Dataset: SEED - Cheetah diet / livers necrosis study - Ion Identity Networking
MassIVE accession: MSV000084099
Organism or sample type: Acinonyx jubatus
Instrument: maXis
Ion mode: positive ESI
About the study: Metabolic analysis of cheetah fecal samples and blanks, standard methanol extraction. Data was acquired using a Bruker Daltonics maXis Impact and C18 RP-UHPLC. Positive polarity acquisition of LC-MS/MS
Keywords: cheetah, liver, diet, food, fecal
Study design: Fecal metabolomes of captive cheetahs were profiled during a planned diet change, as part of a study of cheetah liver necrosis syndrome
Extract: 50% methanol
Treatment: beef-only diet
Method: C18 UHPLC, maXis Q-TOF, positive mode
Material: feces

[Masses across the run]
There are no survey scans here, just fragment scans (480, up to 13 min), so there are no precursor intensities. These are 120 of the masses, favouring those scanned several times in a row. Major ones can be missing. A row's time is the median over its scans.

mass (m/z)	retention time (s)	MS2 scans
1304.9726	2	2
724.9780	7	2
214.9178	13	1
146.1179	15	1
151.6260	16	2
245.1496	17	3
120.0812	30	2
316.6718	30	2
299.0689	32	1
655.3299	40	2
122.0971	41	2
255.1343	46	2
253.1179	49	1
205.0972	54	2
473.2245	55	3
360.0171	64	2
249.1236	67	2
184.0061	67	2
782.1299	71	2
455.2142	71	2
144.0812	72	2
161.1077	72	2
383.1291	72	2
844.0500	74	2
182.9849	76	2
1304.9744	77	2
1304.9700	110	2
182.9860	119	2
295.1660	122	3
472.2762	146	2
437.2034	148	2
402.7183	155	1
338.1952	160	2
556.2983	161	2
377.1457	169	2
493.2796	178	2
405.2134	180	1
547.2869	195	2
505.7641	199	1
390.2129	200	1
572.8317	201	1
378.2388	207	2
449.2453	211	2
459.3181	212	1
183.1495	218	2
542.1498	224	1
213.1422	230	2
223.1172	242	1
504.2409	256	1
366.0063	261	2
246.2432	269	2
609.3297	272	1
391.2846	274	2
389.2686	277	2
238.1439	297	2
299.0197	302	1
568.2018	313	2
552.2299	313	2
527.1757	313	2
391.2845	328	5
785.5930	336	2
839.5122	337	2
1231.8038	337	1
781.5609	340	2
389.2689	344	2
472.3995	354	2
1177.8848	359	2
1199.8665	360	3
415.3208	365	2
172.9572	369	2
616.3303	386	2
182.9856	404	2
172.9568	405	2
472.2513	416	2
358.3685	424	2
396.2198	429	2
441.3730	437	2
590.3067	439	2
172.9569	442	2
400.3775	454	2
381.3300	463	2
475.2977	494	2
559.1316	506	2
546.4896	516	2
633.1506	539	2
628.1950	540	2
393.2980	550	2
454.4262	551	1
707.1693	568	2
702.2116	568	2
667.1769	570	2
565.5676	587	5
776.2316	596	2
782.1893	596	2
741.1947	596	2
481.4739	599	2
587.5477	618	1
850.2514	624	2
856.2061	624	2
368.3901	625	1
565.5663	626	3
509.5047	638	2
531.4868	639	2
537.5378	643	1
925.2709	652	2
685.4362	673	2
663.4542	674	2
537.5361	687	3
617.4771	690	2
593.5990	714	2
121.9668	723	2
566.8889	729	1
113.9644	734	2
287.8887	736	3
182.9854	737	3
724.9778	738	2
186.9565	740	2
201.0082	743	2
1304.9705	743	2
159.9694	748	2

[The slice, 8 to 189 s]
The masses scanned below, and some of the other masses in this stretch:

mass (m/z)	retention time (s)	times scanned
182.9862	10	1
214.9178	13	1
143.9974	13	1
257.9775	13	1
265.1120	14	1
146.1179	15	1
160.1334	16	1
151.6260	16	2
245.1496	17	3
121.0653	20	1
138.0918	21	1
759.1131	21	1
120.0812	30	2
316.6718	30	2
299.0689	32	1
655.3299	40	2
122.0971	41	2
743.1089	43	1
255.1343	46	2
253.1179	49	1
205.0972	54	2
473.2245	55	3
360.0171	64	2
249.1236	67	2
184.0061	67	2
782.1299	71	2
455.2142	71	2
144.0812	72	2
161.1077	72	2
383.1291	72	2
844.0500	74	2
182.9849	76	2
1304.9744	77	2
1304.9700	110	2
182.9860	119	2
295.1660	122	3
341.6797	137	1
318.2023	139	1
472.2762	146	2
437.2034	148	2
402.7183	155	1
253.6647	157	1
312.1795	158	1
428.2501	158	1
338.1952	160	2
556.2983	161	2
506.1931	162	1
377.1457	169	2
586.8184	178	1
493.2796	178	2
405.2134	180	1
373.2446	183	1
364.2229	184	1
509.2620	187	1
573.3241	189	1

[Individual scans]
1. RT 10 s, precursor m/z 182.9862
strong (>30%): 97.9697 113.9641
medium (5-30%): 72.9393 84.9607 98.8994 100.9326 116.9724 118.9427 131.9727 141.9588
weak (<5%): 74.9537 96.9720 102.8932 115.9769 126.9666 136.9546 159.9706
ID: Likely inorganic or metal-containing ion.

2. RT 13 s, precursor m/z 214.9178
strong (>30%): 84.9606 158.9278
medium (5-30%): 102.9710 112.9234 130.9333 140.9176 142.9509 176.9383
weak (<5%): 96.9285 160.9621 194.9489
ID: Likely inorganic or metal-containing ion.

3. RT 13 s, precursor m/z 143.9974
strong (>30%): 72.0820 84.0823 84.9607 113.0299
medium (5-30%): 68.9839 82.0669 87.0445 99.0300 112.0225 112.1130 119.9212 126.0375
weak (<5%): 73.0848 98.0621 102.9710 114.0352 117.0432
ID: Unknown.

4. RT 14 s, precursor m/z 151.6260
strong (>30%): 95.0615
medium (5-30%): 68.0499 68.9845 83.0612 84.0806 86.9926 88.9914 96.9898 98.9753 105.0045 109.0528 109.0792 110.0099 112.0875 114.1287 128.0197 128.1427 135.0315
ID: Unassigned.

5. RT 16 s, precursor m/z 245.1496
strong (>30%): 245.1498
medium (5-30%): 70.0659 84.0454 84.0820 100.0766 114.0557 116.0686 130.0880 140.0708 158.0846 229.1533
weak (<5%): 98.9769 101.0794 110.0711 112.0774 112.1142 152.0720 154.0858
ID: Precursor loses C3H9NO2 to 154.0858. The ion is C11H21N2O4+. This scan alone may not settle the call.

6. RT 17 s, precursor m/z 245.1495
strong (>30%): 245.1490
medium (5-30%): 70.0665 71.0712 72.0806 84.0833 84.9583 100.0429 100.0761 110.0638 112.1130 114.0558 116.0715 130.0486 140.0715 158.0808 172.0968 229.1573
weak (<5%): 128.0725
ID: C11H21N2O4+; most likely C11H21N2O4 as [M]+. No structure assigned. This scan alone may not settle the call.
Candidates for C11H21N2O4 [M]+, with the chance of each:
0.16 C[N+](C)(C)C(CO)C(=O)N1CCCC1C(=O)O (in silico)
0.84 something else

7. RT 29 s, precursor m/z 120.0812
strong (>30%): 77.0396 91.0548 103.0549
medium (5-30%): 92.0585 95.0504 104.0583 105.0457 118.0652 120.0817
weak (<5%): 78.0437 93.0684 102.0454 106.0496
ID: Fragments: 103.0549 C8H7+, 91.0548 C7H7+, 77.0396 C6H5+. The ion is C8H10N+.

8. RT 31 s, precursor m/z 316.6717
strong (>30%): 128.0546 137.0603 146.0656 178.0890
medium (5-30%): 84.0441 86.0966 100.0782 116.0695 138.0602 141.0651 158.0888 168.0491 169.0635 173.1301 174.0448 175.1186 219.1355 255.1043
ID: By mass alone: 86.0966 C5H12N+, 84.0441 C4H6NO+.

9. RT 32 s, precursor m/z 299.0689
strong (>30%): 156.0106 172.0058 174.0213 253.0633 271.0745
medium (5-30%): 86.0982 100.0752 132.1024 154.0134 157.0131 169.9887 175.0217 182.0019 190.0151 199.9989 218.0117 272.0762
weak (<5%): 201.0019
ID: Reads as iron adduct ion (FeC11H19N2O4+).

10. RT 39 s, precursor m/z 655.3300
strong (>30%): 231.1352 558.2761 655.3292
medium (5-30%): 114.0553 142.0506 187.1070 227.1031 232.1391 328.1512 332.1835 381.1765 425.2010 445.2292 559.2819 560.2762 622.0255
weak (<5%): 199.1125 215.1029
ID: Fragment formulas: 425.2010 C14H29N6O9+, 328.1512 C14H22N3O6+. C29H47N6O11+; most likely C29H46N6O11 as [M+H]+. No structure assigned.
Candidates for C29H46N6O11 [M+H]+, with the chance of each:
0.16 CC(C)C(NC(=O)C1CC(O)CN1C(=O)C(NC(=O)C1CC(O)CN1C(=O)C1CC(O)CN1C(=O)C1CCCN1)C(C)O)C(=O)O (in silico)
0.84 something else

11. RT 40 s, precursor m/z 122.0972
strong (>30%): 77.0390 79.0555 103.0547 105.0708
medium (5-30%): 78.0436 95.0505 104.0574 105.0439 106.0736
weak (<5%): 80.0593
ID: Precursor loses NH3 to 105.0708, C2H7N to 77.0390. By mass alone: 105.0708 C8H9+, 77.0390 C6H5+.

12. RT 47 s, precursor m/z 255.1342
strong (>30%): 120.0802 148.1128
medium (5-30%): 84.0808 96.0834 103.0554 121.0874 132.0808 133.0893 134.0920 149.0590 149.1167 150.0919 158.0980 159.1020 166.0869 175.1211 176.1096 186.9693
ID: The ion is C12H19N2O4+. This ion alone may not settle the call.

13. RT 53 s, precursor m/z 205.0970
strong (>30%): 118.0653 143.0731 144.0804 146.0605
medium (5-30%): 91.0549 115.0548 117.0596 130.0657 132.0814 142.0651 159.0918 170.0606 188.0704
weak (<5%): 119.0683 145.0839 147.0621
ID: Assigned ions: 146.0605 C9H8NO+, 144.0804 C10H10N+, 132.0814 C9H10N+, 118.0653 C8H8N+. Level 2: Tryptophan | C11H12N2O2 | [M+H]+ | NC(Cc1c[nH]c2ccccc12)C(=O)O

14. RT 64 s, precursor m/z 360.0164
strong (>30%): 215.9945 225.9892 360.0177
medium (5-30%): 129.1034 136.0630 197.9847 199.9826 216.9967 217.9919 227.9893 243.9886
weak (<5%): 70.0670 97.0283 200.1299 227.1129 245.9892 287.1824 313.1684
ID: Unknown.

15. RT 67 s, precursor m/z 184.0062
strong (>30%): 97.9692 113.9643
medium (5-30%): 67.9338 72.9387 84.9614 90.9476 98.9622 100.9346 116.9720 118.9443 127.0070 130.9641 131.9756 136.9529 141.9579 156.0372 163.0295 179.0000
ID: Likely inorganic or metal-containing ion.

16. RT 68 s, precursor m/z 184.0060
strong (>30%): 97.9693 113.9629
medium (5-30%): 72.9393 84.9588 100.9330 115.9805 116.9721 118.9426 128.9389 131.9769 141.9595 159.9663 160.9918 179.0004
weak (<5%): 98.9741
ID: Likely inorganic or metal-containing ion.

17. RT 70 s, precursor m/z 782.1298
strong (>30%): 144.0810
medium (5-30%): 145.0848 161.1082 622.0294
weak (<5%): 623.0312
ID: By mass alone: 161.1082 C10H13N2+, 144.0810 C10H10N+.

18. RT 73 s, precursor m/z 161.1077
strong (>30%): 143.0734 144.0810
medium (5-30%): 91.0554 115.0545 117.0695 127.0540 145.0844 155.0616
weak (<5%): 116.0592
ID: Precursor loses NH3 to 144.0810. Assigned ions: 144.0810 C10H10N+, 117.0695 C9H9+, 115.0545 C9H7+, 91.0554 C7H7+. Likely Tryptamine, NCCc1c[nH]c2ccccc12 (C10H12N2, [M+H]+).
Candidates for C10H12N2 [M+H]+, with the chance of each:
0.83 Tryptamine, NCCc1c[nH]c2ccccc12
0.17 something else

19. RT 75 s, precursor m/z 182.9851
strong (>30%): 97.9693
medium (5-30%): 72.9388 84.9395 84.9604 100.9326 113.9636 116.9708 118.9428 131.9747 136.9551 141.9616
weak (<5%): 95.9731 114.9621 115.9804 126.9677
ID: Likely inorganic or metal-containing ion.

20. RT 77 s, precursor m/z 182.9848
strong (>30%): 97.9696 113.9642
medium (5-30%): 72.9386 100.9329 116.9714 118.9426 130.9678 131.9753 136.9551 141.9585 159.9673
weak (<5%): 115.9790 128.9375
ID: Likely inorganic or metal-containing ion.

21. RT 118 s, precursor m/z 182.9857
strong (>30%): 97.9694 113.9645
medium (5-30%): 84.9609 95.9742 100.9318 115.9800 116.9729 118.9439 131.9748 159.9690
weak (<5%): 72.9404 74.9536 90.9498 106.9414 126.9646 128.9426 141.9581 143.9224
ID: Likely inorganic or metal-containing ion.

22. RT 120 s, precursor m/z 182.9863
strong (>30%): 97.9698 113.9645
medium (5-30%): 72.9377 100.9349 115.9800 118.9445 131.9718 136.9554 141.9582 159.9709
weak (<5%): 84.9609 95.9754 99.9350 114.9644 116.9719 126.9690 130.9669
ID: Likely inorganic or metal-containing ion.

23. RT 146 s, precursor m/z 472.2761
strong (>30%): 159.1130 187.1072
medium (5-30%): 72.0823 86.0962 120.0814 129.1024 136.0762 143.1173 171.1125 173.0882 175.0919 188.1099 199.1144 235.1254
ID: Fragment formulas: 159.1130 C7H15N2O2+, 136.0762 C8H10NO+, 129.1024 C6H13N2O+, 120.0814 C8H10N+. Ion formula probably C21H38N5O7+.

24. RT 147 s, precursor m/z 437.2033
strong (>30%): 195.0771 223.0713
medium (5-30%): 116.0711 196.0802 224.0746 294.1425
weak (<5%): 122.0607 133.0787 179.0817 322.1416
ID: Ion formula probably C20H29N4O7+.

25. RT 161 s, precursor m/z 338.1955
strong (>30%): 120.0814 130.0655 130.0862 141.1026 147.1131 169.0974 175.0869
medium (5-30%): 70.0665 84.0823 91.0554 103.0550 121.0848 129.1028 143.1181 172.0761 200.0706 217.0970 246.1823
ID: By mass alone: 147.1131 C6H15N2O2+, 141.1026 C7H13N2O+, 130.0655 C9H8N+, 129.1028 C6H13N2O+, 120.0814 C8H10N+. Often a marker: 130.0655 (indole methylene), 120.0814 (phenylalanine immonium); isomers are possible.

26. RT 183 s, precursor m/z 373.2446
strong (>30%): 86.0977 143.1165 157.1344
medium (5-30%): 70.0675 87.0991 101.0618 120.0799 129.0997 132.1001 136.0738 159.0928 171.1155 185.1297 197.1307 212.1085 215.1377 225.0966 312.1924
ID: The ion is C17H33N4O5+. This scan alone may not settle the call.

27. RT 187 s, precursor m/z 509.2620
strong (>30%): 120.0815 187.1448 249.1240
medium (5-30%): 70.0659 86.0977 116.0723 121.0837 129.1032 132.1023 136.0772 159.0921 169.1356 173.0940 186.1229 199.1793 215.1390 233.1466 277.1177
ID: By mass alone: 159.0921 C10H11N2+, 132.1023 C6H14NO2+, 129.1032 C6H13N2O+, 120.0815 C8H10N+, 70.0659 C4H8N+. Often a marker: 120.0815 (phenylalanine immonium); isomers are possible.

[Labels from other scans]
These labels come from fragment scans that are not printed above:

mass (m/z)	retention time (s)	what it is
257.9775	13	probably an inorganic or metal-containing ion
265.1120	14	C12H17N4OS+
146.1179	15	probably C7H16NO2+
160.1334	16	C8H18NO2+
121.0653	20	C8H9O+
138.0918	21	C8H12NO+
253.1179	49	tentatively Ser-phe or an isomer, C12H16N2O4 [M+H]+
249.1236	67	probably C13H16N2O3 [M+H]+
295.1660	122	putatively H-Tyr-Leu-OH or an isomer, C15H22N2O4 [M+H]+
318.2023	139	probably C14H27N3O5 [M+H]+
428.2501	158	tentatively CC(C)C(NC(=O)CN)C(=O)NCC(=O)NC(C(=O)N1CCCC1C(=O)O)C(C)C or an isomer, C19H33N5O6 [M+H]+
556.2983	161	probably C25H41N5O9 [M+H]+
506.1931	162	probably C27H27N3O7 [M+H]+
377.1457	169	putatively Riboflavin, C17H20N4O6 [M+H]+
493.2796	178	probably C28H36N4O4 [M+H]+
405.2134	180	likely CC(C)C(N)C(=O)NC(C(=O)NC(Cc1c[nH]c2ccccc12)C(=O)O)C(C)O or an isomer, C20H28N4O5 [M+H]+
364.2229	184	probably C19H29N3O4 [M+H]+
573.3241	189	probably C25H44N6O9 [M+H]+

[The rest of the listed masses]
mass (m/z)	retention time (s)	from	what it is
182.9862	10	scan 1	probably an inorganic or metal-containing ion
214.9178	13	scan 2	probably an inorganic or metal-containing ion
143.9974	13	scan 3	unlabelled
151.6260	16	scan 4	unlabelled
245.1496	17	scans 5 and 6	probably C11H21N2O4 [M]+
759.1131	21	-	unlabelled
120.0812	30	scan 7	C8H10N+
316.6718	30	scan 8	unlabelled
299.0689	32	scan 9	probably an iron adduct ion
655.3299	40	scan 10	probably C29H46N6O11 [M+H]+
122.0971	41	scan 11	unlabelled
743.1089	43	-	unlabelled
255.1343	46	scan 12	probably C12H19N2O4+
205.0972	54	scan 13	putatively Tryptophan, C11H12N2O2 [M+H]+
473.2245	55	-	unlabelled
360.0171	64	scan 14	unlabelled
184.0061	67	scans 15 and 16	probably an inorganic or metal-containing ion
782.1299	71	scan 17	unlabelled
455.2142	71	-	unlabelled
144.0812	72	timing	probably [M+H-NH3]+ of the molecule that gives 161.1077 (likely Tryptamine)
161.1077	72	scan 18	likely Tryptamine, C10H12N2 [M+H]+
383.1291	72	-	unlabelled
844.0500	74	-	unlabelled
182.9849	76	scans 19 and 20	probably an inorganic or metal-containing ion
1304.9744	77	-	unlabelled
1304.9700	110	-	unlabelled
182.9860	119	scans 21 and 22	probably an inorganic or metal-containing ion
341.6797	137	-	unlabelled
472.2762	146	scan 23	tentatively C21H38N5O7+
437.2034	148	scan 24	tentatively C20H29N4O7+
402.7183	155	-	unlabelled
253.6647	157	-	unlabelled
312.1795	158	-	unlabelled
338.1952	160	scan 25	unlabelled
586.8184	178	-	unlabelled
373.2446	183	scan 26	probably C17H33N4O5+
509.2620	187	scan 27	unlabelled

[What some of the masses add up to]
- At 72 s, 2 masses probably come from one molecule, likely Tryptamine (C10H12N2): 161.1077 [M+H]+ and 144.0812 [M+H-NH3]+.